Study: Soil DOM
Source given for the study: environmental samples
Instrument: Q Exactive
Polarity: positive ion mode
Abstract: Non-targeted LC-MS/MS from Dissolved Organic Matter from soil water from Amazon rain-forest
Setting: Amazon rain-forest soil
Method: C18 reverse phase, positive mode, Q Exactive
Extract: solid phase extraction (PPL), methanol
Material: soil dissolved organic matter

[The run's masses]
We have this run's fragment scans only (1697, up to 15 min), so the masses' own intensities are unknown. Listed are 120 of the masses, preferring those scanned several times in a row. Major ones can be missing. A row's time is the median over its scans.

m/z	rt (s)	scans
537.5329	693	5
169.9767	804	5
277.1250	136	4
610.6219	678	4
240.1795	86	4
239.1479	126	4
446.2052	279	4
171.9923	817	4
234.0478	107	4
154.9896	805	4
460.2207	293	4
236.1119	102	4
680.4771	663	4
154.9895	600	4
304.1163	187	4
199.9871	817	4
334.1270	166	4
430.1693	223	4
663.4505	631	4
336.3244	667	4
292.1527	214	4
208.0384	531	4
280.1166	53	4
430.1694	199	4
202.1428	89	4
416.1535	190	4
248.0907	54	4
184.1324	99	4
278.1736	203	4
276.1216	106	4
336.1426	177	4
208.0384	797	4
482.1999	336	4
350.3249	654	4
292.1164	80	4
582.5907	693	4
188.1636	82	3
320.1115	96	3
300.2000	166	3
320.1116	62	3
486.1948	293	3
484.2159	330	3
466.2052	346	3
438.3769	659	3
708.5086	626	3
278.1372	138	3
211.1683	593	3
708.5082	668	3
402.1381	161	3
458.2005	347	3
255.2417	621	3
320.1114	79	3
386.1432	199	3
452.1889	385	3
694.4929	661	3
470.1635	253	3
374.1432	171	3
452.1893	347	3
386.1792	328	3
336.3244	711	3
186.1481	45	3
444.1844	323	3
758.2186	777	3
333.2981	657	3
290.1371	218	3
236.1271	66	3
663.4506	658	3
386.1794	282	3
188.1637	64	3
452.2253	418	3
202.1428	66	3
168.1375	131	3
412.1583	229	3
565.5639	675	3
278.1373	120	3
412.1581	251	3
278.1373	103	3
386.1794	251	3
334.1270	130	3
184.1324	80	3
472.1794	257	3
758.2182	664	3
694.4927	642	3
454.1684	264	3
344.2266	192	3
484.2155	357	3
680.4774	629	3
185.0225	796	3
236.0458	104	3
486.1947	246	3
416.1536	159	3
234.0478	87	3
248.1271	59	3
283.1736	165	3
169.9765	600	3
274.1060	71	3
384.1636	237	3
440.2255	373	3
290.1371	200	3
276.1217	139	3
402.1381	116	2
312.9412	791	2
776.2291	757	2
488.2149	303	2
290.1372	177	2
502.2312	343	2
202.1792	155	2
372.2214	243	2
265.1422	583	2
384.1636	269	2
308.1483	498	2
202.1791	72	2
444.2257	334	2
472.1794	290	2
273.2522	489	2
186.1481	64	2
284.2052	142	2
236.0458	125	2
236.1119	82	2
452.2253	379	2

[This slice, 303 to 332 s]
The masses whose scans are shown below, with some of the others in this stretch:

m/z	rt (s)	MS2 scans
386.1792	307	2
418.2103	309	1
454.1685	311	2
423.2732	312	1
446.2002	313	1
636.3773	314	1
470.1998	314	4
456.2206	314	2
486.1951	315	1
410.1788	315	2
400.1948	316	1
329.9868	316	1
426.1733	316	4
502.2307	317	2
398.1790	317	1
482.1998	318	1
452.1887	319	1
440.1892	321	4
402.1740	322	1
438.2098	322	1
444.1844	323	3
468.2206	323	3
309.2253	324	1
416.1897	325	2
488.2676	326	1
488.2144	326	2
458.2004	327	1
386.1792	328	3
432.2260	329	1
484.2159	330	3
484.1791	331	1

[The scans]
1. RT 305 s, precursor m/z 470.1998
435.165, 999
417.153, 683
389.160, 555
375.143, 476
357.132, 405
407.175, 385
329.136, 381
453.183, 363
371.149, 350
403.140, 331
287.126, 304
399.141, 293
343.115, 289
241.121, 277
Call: No formula scored well. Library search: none.

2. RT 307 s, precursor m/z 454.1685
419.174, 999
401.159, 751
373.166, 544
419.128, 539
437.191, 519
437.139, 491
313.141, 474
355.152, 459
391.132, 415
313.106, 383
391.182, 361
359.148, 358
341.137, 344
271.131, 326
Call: Best ion formula, uncertain: C21H28NO10+. (p = 0.69).
Annotated peaks:
- m/z 271.131 C17H19O3+
- m/z 313.106 C18H17O5+
- m/z 313.141 C19H21O4+
- m/z 341.137 C20H21O5+
- m/z 359.148 C20H23O6+ (CH5NO4 lost)

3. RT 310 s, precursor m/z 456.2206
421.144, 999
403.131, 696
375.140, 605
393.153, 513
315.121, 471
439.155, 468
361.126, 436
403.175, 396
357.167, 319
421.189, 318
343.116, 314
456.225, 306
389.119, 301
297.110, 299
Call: Ion C22H34NO9+, likely [M+NH4]+ of C22H30O9; structure open.

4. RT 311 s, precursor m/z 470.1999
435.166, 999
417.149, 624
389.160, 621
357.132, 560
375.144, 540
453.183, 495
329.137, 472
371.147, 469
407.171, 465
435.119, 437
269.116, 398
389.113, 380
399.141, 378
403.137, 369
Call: Ion C22H32NO10+, likely [M+NH4]+ of C22H28O10; structure open. (p = 0.95).
Annotated peaks:
- m/z 329.137 C19H21O5+
- m/z 357.132 C20H21O6+
- m/z 371.147 C21H23O6+
- m/z 403.137 C21H23O8+

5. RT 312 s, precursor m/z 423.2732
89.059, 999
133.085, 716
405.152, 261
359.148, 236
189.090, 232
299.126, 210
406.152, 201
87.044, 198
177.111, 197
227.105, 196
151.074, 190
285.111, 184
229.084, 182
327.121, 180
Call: Low-mass fragments fit 133.085 C6H13O3+, 89.059 C4H9O2+, 87.044 C4H7O2+. Possible markers: 133.085 (polyethylene glycol unit), 89.059 (polyethylene glycol unit). No formula scored well. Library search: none.

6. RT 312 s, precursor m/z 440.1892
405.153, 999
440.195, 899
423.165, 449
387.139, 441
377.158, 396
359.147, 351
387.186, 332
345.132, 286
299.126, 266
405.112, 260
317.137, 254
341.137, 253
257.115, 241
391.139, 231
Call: Neutral losses: H2O + NH3 to 405.153. No formula scored well. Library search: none.

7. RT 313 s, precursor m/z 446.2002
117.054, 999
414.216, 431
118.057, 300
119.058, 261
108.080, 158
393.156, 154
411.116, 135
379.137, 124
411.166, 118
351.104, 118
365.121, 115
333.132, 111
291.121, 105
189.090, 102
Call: Best ion formula, uncertain: C20H32NO10+. (p = 0.72).
Annotated peaks:
- m/z 117.054 C5H9O3+
- m/z 189.090 C12H13O2+
- m/z 333.132 C18H21O6+
- m/z 365.121 C18H21O8+
- m/z 379.137 C19H23O8+

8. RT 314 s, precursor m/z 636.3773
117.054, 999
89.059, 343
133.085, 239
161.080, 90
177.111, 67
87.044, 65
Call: Likely COC(=O)COCCOCCOCCOCCOCCOCCOCCOCCOCCOCCOCCOCCO (C27H54O15, [M+NH4]+). (p = 0.74).
Annotated peaks:
- m/z 87.044 C4H7O2+
- m/z 89.059 C4H9O2+
- m/z 117.054 C5H9O3+
- m/z 133.085 C6H13O3+
- m/z 161.080 C7H13O4+
- m/z 177.111 C8H17O4+
Possible structures for C27H54O15 [M+NH4]+ (probability):
- COC(=O)COCCOCCOCCOCCOCCOCCOCCOCCOCCOCCOCCOCCO: 0.74
- O=C(O)CCOCCOCCOCCOCCOCCOCCOCCOCCOCCOCCOCCOCCO: 0.06
- not listed: 0.20

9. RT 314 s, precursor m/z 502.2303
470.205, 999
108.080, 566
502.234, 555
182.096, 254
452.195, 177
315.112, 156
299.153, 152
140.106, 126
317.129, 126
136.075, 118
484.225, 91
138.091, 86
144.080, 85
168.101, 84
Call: Neutral losses: CH4O to 470.205. Low-mass fragments fit 144.080 C10H10N+, 140.106 C8H14NO+, 138.091 C8H12NO+, 136.075 C8H10NO+, 108.080 C7H10N+. No formula scored well. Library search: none.

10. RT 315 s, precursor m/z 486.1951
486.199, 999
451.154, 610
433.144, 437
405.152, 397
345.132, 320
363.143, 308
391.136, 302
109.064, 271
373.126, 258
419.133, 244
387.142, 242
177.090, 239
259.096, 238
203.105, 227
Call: Low-mass fragments fit 109.064 C7H9O+. No formula scored well. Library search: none.

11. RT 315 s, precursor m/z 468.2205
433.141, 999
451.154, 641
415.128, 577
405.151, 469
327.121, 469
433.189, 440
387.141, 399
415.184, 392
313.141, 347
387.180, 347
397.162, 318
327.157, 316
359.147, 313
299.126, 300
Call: No formula scored well. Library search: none.

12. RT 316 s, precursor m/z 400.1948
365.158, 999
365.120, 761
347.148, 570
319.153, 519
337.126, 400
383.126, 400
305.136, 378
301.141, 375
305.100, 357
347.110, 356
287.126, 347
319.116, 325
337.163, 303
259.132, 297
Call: Ion C19H30NO8+, likely [M+NH4]+ of C19H26O8; structure open. (p = 0.94).
Annotated peaks:
- m/z 259.132 C16H19O3+
- m/z 287.126 C17H19O4+
- m/z 301.141 C18H21O4+
- m/z 305.100 C16H17O6+
- m/z 305.136 C17H21O5+
- m/z 319.116 C17H19O6+
- m/z 319.153 C18H23O5+
- m/z 337.126 C17H21O7+
- m/z 337.163 C18H25O6+ (CH5NO2 lost)
- m/z 347.148 C19H23O6+ (2 H2O + NH3 lost)
- m/z 365.158 C19H25O7+ (H2O + NH3 lost)

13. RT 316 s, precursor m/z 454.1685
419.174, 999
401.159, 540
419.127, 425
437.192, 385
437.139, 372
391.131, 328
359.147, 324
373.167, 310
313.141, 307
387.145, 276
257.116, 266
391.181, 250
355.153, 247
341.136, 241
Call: Best ion formula, uncertain: C21H28NO10+.

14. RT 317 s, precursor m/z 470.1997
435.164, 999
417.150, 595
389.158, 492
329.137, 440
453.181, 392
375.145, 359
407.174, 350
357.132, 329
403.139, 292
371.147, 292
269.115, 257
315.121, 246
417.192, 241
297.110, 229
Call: Ion C22H32NO10+, likely [M+NH4]+ of C22H28O10; structure open. (p = 0.94).
Annotated peaks:
- m/z 329.137 C19H21O5+
- m/z 357.132 C20H21O6+
- m/z 371.147 C21H23O6+
- m/z 389.158 C21H25O7+
- m/z 435.164 C22H27O9+ (H2O + NH3 lost)

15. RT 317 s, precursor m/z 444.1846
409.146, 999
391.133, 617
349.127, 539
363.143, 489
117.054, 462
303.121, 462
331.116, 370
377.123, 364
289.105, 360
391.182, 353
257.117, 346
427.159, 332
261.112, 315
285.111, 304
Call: Composition C20H30NO10+; not identified further. (p = 1.00).
Annotated peaks:
- m/z 117.054 C5H9O3+
- m/z 261.112 C15H17O4+
- m/z 285.111 C17H17O4+
- m/z 303.121 C17H19O5+
- m/z 331.116 C18H19O6+
- m/z 349.127 C18H21O7+
- m/z 363.143 C19H23O7+
- m/z 391.182 C17H29NO9+•
- m/z 427.159 C20H27O10+ (NH3 lost)

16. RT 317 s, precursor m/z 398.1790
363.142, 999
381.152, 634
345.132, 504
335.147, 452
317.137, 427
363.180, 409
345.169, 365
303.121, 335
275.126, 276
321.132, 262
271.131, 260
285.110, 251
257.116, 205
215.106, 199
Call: Ion C19H28NO8+, likely [M+NH4]+ of C19H24O8; structure open. (p = 0.97).
Annotated peaks:
- m/z 215.106 C14H15O2+
- m/z 257.116 C16H17O3+
- m/z 271.131 C17H19O3+
- m/z 275.126 C16H19O4+
- m/z 285.110 C17H17O4+
- m/z 303.121 C17H19O5+
- m/z 317.137 C18H21O5+
- m/z 321.132 C17H21O6+ (C2H7NO2 lost)
- m/z 335.147 C18H23O6+ (CH5NO2 lost)
- m/z 345.132 C19H21O6+ (2 H2O + NH3 lost)
- m/z 363.142 C19H23O7+ (H2O + NH3 lost)
- m/z 381.152 C19H25O8+ (NH3 lost)

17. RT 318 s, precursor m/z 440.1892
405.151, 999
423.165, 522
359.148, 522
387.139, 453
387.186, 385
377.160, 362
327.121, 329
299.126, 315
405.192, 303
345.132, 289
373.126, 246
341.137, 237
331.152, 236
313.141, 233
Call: Neutral losses: H2O + NH3 to 405.151. No formula scored well. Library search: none.

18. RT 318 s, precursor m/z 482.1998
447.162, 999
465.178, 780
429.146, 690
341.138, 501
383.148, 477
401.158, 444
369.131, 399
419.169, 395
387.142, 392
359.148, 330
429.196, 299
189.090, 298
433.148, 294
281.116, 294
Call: Composition C23H32NO10+; not identified further. This scan alone may not settle the call. (p = 0.96).
Annotated peaks:
- m/z 189.090 C12H13O2+
- m/z 341.138 C20H21O5+
- m/z 359.148 C20H23O6+
- m/z 369.131 C21H21O6+
- m/z 383.148 C22H23O6+
- m/z 387.142 C21H23O7+
- m/z 401.158 C22H25O7+
- m/z 419.169 C22H27O8+ (CH5NO2 lost)
- m/z 429.196 C20H31NO9+•
- m/z 433.148 C22H25O9+

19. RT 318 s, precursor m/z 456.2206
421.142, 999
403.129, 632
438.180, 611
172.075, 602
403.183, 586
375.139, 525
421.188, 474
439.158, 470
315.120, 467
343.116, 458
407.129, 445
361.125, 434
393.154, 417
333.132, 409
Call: Best ion formula, uncertain: C22H34NO9+.

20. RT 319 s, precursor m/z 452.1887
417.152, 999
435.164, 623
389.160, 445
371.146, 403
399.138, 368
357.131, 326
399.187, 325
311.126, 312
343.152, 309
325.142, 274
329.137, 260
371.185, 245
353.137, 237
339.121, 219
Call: Composition C22H30NO9+; not identified further. (p = 0.97).
Annotated peaks:
- m/z 311.126 C19H19O4+
- m/z 325.142 C20H21O4+
- m/z 329.137 C19H21O5+
- m/z 339.121 C20H19O5+
- m/z 343.152 C20H23O5+
- m/z 353.137 C21H21O5+
- m/z 357.131 C20H21O6+
- m/z 371.146 C21H23O6+
- m/z 399.187 C19H29NO8+•
- m/z 417.152 C22H25O8+ (H2O + NH3 lost)
- m/z 435.164 C22H27O9+ (NH3 lost)

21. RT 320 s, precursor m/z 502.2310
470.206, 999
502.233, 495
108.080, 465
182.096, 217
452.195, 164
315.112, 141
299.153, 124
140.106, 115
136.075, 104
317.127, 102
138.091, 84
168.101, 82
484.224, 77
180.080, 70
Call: Neutral losses: CH4O to 470.206, C8H13NO5 to 299.153. Candidate ion formulas, none certain: C29H32N3O5+, score 0.68. The first would be C29H31N3O5 as [M+H]+. Assuming C29H32N3O5+: fragment formulas: 470.206 C28H28N3O4+, 452.195 C28H26N3O3+, 317.127 C20H17N2O2+, 315.112 C20H15N2O2+, 299.153 C21H19N2+, 182.096 C13H12N+, 180.080 C13H10N+, 168.101 C9H14NO2+, 140.106 C8H14NO+, 138.091 C8H12NO+, 136.075 C8H10NO+, 108.080 C7H10N+. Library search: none.

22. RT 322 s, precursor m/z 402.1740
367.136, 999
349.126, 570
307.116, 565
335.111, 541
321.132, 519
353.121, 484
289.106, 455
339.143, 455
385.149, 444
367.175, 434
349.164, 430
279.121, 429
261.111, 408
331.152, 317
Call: Ion C18H28NO9+, likely [M+NH4]+ of C18H24O9; structure open. (p = 0.97).
Annotated peaks:
- m/z 261.111 C15H17O4+
- m/z 279.121 C15H19O5+
- m/z 289.106 C16H17O5+
- m/z 307.116 C16H19O6+
- m/z 321.132 C17H21O6+
- m/z 335.111 C17H19O7+
- m/z 339.143 C17H23O7+ (CH5NO2 lost)
- m/z 349.126 C18H21O7+ (2 H2O + NH3 lost)
- m/z 353.121 C17H21O8+
- m/z 367.136 C18H23O8+ (H2O + NH3 lost)
- m/z 385.149 C18H25O9+ (NH3 lost)

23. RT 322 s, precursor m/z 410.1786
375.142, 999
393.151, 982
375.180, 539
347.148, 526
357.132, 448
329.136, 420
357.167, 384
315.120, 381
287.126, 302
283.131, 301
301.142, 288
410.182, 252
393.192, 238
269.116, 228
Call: Ion C20H28NO8+, likely [M+NH4]+ of C20H24O8; structure open. (p = 0.98).
Annotated peaks:
- m/z 269.116 C17H17O3+
- m/z 283.131 C18H19O3+
- m/z 287.126 C17H19O4+
- m/z 301.142 C18H21O4+
- m/z 329.136 C19H21O5+
- m/z 347.148 C19H23O6+ (CH5NO2 lost)
- m/z 357.132 C20H21O6+ (2 H2O + NH3 lost)
- m/z 375.142 C20H23O7+ (H2O + NH3 lost)
- m/z 410.182 C20H28NO8+ (precursor)

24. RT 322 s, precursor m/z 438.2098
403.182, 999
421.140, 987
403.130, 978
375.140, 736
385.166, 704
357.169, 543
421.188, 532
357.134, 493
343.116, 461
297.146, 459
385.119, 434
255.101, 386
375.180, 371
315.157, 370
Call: Ion C22H32NO8+, likely [M+NH4]+ of C22H28O8; structure open.

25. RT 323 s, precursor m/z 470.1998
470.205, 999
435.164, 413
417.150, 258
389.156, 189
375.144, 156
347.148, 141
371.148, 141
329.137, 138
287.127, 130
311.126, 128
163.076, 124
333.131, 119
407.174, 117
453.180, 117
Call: Neutral losses: H2O + NH3 to 435.164. No formula scored well. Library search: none.

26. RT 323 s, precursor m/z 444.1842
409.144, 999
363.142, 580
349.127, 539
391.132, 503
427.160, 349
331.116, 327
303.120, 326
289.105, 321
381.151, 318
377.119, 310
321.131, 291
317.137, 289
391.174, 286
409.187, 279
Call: Ion C20H30NO10+, likely [M+NH4]+ of C20H26O10; structure open. (p = 0.93).
Annotated peaks:
- m/z 303.120 C17H19O5+
- m/z 317.137 C18H21O5+
- m/z 321.131 C17H21O6+
- m/z 331.116 C18H19O6+
- m/z 349.127 C18H21O7+
- m/z 363.142 C19H23O7+

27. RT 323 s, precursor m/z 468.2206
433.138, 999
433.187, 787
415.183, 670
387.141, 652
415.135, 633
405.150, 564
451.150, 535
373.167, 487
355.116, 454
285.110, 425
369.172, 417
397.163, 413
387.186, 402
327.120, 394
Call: Composition C23H34NO9+; not identified further.

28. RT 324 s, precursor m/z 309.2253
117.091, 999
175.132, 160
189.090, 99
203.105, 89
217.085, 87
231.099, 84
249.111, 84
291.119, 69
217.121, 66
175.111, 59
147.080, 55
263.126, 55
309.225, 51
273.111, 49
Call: Tentatively PPG (5), CC(O)COC(C)COC(C)COC(C)COC(C)CO or a related isomer (C15H32O6, [M+H]+). (p = 0.54).
Annotated peaks:
- m/z 117.091 C6H13O2+
- m/z 147.080 C10H11O+
- m/z 175.132 C9H19O3+
- m/z 309.225 C15H33O6+ (precursor)

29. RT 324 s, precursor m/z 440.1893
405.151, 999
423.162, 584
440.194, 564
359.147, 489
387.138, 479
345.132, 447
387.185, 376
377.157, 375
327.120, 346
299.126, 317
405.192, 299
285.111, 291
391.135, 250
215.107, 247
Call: Neutral losses: NH3 to 423.162. No formula scored well. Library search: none.

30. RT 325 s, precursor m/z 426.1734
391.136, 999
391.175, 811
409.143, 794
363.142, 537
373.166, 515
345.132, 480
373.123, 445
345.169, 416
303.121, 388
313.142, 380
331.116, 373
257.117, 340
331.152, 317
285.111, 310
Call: Ion C20H28NO9+, likely [M+NH4]+ of C20H24O9; structure open. (p = 0.94).
Annotated peaks:
- m/z 285.111 C17H17O4+
- m/z 303.121 C17H19O5+
- m/z 313.142 C19H21O4+
- m/z 331.116 C18H19O6+
- m/z 331.152 C19H23O5+ (CH5NO4 lost)
- m/z 345.132 C19H21O6+
- m/z 363.142 C19H23O7+ (CH5NO2 lost)
- m/z 391.136 C20H23O8+ (H2O + NH3 lost)

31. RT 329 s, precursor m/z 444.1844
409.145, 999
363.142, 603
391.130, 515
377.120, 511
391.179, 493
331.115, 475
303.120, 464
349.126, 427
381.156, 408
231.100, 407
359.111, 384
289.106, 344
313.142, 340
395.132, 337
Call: Reads as metal adduct ion. (p = 0.62)

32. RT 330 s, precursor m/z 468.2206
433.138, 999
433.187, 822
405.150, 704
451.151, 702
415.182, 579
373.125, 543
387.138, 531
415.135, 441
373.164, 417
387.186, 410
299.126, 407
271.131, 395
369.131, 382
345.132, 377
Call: Composition C23H34NO9+; not identified further. This scan alone may not settle the call.

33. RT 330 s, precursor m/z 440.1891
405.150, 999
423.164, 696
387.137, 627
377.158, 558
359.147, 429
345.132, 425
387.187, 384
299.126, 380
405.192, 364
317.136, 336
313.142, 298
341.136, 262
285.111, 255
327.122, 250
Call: Composition C21H30NO9+; not identified further. (p = 1.00).
Annotated peaks:
- m/z 299.126 C18H19O4+
- m/z 313.142 C19H21O4+
- m/z 317.136 C18H21O5+
- m/z 327.122 C19H19O5+
- m/z 341.136 C20H21O5+
- m/z 345.132 C19H21O6+
- m/z 359.147 C20H23O6+
- m/z 377.158 C20H25O7+ (CH5NO2 lost)
- m/z 387.187 C18H29NO8+•
- m/z 423.164 C21H27O9+ (NH3 lost)

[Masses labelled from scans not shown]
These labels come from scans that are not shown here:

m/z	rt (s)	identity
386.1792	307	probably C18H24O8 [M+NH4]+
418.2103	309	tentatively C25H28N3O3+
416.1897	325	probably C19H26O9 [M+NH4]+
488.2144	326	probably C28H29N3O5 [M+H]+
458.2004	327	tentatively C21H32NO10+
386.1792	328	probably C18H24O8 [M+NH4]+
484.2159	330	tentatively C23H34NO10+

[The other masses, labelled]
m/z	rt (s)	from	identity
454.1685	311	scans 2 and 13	tentatively C21H28NO10+
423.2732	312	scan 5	unknown
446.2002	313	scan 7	tentatively C20H32NO10+
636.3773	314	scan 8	likely COC(=O)COCCOCCOCCOCCOCCOCCOCCOCCOCCOCCOCCOCCO, C27H54O15 [M+NH4]+, usually a lab contaminant
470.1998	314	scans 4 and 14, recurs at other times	probably C22H28O10 [M+NH4]+ (perhaps background, or a peak's tail)
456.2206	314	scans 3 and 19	probably C22H30O9 [M+NH4]+
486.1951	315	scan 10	unknown
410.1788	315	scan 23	probably C20H24O8 [M+NH4]+
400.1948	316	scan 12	probably C19H26O8 [M+NH4]+
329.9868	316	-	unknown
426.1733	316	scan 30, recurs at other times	probably C20H24O9 [M+NH4]+ (perhaps background, or a peak's tail)
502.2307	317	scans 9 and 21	unknown
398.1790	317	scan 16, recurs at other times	probably C19H24O8 [M+NH4]+ (perhaps background, or a peak's tail)
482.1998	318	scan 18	probably C23H32NO10+
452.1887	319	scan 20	C22H30NO9+
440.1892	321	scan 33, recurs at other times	C21H30NO9+ (perhaps background, or a peak's tail)
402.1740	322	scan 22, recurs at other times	probably C18H24O9 [M+NH4]+ (perhaps background, or a peak's tail)
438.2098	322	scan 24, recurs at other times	probably C22H28O8 [M+NH4]+ (perhaps background, or a peak's tail)
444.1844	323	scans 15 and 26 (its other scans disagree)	probably C20H26O10 [M+NH4]+
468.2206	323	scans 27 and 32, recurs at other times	probably C23H34NO9+ (perhaps background, or a peak's tail)
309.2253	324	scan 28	tentatively PPG (5) or an isomer, C15H32O6 [M+H]+, usually a lab contaminant
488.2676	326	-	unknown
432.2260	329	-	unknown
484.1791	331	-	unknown